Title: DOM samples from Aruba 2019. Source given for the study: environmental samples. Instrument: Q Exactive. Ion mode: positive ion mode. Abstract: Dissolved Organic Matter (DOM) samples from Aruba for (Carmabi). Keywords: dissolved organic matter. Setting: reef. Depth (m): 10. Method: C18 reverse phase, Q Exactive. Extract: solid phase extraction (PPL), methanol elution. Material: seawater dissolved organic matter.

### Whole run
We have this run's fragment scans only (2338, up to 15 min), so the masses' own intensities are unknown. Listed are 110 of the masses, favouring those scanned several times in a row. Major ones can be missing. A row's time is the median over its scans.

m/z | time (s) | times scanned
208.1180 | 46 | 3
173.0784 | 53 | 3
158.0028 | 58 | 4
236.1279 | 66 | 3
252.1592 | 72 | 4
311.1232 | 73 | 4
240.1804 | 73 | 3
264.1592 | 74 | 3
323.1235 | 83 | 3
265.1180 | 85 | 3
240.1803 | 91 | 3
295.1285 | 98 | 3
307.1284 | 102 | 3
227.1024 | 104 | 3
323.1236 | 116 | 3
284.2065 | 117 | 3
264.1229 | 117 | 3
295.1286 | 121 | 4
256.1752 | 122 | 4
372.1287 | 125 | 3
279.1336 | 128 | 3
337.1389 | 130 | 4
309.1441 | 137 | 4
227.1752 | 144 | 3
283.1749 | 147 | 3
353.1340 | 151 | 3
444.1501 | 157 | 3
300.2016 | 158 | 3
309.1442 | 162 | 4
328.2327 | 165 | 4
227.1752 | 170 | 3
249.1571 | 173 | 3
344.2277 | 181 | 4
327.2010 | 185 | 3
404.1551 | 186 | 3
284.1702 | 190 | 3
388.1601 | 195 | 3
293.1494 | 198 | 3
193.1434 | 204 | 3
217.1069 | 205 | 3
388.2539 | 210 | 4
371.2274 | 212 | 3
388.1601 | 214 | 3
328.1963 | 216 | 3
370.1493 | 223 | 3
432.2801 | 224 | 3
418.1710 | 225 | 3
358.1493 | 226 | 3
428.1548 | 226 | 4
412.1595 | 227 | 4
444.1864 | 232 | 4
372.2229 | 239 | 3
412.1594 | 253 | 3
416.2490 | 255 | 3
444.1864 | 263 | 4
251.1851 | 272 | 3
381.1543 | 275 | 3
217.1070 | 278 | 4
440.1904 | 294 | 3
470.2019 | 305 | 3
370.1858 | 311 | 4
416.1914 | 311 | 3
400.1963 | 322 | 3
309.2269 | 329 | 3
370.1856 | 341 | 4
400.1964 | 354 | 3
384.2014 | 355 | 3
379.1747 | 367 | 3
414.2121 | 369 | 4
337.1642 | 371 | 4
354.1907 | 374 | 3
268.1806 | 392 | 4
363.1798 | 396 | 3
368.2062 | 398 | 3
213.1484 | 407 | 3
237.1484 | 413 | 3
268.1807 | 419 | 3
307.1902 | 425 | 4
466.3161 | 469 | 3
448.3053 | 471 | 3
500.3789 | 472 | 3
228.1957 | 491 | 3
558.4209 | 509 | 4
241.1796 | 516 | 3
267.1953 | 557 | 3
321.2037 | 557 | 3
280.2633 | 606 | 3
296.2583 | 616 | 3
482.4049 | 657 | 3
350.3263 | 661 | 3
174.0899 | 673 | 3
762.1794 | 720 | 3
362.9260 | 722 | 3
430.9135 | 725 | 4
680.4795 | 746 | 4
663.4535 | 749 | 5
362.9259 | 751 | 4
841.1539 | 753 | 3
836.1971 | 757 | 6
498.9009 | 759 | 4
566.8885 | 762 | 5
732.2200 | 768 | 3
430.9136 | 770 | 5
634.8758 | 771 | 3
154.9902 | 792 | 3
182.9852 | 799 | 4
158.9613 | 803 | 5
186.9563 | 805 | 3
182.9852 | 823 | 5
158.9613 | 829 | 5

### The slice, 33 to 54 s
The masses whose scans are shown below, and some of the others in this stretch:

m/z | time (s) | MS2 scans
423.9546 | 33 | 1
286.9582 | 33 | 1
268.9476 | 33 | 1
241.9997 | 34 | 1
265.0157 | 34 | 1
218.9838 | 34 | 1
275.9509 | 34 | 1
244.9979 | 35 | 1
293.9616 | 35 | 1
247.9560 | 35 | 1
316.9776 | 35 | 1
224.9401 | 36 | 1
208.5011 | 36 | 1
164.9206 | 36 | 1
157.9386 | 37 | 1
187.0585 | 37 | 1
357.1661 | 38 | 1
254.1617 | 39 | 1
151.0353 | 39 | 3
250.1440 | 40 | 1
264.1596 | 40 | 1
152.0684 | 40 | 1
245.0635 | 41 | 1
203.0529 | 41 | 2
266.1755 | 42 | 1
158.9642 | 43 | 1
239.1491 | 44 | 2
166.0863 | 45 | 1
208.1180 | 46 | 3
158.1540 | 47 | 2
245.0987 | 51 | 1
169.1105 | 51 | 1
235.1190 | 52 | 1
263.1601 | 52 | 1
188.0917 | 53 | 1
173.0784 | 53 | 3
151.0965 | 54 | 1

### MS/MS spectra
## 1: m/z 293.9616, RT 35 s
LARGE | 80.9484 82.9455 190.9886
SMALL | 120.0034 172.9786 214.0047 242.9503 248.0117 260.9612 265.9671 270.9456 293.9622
Likely inorganic or metal-containing ion.

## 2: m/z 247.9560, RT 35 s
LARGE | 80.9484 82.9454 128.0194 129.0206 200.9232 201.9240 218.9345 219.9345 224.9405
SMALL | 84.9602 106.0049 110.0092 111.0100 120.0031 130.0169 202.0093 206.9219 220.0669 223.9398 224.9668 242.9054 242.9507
Likely inorganic or metal-containing ion.

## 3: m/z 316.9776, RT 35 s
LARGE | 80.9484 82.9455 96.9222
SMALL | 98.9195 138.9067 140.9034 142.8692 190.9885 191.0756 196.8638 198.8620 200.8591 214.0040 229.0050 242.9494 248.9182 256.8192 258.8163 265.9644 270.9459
Likely inorganic or metal-containing ion.

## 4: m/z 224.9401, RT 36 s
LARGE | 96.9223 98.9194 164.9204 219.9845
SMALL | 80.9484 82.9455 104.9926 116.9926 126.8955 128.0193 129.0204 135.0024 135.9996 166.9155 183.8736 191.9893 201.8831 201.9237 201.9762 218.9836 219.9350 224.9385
Likely inorganic or metal-containing ion.

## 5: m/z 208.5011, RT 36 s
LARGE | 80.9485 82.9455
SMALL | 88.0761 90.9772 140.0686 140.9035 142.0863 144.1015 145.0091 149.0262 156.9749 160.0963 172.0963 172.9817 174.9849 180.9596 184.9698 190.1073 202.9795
Likely inorganic or metal-containing ion.

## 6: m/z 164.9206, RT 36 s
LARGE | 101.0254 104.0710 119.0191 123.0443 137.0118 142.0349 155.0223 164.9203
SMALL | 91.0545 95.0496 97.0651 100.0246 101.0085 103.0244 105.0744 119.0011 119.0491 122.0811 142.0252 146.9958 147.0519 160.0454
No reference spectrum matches. Formula: undetermined.

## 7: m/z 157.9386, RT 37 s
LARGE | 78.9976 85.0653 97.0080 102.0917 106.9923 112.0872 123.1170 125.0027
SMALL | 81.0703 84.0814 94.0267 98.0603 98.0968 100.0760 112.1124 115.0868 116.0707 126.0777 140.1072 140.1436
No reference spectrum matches. Formula: undetermined.

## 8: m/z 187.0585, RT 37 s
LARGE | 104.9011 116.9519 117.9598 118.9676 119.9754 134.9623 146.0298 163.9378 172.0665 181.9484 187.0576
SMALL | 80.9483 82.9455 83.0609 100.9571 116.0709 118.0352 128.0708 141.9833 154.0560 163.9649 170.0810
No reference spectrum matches. Formula: undetermined. Low-mass fragments fit 83.0609 C4H7N2+.

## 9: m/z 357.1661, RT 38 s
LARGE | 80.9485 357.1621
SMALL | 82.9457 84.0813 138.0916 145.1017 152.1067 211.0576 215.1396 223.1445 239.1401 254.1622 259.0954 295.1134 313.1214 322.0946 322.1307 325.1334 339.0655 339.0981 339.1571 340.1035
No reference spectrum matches. Formula: undetermined. Mass differences fit H2O to 339.1571, H2O + NH3 to 322.1307. Low-mass fragments fit 152.1067 C9H14NO+, 145.1017 C11H13+, 138.0916 C8H12NO+, 84.0813 C5H10N+.

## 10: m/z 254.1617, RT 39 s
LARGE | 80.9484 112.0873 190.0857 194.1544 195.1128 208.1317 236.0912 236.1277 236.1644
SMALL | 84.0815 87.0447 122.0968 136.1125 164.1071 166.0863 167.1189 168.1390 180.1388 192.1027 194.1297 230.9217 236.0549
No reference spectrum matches. Formula: undetermined. Low-mass fragments fit 136.1125 C9H14N+, 122.0968 C8H12N+, 112.0873 C5H10N3+.

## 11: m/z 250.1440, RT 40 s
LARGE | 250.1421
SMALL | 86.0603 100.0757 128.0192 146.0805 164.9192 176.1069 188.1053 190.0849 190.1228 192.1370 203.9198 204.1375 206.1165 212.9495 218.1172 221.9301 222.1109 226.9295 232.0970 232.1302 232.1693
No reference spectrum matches. Formula: undetermined. Mass differences fit CH4O to 218.1172, C2H4O2 to 190.1228. Low-mass fragments fit 100.0757 C5H10NO+, 86.0603 C4H8NO+.

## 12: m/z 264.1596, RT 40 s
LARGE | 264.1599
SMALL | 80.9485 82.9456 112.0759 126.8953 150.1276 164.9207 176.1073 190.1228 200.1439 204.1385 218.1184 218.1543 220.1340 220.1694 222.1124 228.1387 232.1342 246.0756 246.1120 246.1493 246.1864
Ion formula probably C15H22NO3+.

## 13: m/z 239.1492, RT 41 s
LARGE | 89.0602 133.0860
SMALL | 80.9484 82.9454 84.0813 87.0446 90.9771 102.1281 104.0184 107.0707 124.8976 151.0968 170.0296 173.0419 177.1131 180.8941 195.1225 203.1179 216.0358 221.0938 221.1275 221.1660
Likely formula C10H22O6 ([M+H]+, ion C10H23O6+). This scan alone may not settle the call.
Structure candidates for C10H22O6 [M+H]+, most likely first: pentaethylene glycol, OCCOCCOCCOCCOCCO: 35%; other: 65%
Peak assignments: 89.0602: C4H9O2+; 133.0860: C6H13O3+

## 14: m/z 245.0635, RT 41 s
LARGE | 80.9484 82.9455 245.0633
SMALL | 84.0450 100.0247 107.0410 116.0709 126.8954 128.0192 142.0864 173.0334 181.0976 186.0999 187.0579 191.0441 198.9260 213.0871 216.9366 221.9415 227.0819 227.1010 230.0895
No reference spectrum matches. Formula: undetermined. Low-mass fragments fit 84.0450 C4H6NO+.

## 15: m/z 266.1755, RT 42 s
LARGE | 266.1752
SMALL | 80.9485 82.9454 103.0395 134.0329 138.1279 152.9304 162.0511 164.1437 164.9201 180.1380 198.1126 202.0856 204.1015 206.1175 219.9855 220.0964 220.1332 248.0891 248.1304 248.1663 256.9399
Ion formula C15H24NO3+; adduct and structure open. This scan alone may not settle the call.

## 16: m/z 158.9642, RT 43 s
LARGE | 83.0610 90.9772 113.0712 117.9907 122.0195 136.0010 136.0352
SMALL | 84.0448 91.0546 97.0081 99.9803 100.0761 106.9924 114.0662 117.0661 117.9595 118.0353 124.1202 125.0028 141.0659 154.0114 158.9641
Likely salt cluster ion.

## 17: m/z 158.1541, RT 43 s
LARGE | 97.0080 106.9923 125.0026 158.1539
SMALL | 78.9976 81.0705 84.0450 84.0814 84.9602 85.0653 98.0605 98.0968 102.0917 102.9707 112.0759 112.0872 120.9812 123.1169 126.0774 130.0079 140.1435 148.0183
Ion formula probably C9H20NO+. This scan alone may not settle the call.

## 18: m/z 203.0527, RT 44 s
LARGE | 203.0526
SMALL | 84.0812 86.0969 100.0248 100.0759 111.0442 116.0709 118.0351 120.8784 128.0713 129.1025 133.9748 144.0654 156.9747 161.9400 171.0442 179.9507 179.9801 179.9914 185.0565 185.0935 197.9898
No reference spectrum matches. Formula: undetermined.

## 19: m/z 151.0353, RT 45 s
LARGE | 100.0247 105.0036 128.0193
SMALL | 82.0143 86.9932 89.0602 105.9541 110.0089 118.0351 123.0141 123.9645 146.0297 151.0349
Probably not a sample metabolite as such: magnesium adduct ion, MgC5H7N2O2+.

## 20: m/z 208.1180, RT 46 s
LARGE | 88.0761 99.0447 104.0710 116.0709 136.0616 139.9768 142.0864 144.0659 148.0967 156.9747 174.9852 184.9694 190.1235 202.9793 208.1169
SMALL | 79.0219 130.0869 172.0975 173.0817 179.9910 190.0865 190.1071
Ion formula C8H18NO5+; adduct and structure open.
Peak assignments: 88.0761: C4H10NO+; 99.0447: C5H7O2+; 104.0710: C4H10NO2+; 116.0709: C5H10NO2+; 130.0869: C6H12NO2+; 142.0864: C7H12NO2+; 144.0659: C6H10NO3+; 148.0967: C6H14NO3+; 172.0975: C8H14NO3+; 173.0817: C8H13O4+; 190.1071: C8H16NO4+; 208.1169: C8H18NO5+ (precursor)

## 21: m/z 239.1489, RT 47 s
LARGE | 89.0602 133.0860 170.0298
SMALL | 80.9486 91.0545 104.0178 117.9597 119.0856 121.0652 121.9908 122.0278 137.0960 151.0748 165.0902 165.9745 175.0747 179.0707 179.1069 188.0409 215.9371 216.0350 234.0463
Tentatively pentaethylene glycol, OCCOCCOCCOCCOCCO (C10H22O6, [M+H]+).
Structure candidates for C10H22O6 [M+H]+, most likely first: pentaethylene glycol, OCCOCCOCCOCCOCCO: 56%; other: 44%
Peak assignments: 89.0602: C4H9O2+; 91.0545: C7H7+; 119.0856: C9H11+; 121.0652: C8H9O+; 133.0860: C6H13O3+; 137.0960: C9H13O+; 151.0748: C9H11O2+

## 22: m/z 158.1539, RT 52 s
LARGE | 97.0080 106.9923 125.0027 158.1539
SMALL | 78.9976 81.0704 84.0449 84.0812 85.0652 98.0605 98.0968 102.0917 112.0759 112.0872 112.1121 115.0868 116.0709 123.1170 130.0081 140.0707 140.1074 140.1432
Ion formula probably C9H20NO+. This scan alone may not settle the call.

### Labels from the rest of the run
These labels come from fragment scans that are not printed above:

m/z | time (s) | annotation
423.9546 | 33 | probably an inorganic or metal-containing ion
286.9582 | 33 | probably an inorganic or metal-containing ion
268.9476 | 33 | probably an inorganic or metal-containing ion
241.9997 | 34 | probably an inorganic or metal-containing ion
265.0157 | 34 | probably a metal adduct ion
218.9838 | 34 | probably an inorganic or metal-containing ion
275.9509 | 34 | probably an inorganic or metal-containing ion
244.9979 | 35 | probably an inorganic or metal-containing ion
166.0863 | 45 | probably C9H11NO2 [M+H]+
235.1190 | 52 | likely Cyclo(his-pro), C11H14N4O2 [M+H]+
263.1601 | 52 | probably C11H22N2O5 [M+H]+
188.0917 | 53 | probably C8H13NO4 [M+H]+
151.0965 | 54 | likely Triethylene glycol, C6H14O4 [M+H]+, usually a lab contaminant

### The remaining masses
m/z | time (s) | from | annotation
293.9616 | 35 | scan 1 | probably an inorganic or metal-containing ion
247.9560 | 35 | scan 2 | probably an inorganic or metal-containing ion
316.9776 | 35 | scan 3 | probably an inorganic or metal-containing ion
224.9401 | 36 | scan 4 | probably an inorganic or metal-containing ion
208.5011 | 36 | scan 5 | probably an inorganic or metal-containing ion
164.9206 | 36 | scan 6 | unknown
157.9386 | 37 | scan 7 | unknown
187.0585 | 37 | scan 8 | unknown
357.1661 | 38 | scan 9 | unknown
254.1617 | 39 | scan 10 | unknown
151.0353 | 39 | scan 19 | probably a magnesium adduct ion
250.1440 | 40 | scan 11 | unknown
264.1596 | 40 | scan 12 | tentatively C15H22NO3+
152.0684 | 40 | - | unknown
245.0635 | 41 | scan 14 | unknown
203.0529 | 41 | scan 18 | unknown
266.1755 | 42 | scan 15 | probably C15H24NO3+
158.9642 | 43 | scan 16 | probably a salt cluster ion
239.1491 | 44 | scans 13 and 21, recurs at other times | tentatively pentaethylene glycol, C10H22O6 [M+H]+, usually a lab contaminant (perhaps background, or a peak's tail)
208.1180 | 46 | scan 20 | C8H18NO5+
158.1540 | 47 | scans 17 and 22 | tentatively C9H20NO+
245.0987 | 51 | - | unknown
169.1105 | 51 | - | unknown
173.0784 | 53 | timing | probably [M+Na]+ of the molecule that gives 151.0965 (likely Triethylene glycol), usually a lab contaminant

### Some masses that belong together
- At 54 s, 2 masses probably come from one molecule, likely Triethylene glycol (C6H14O4), usually a lab contaminant: 151.0965 [M+H]+ and 173.0784 [M+Na]+.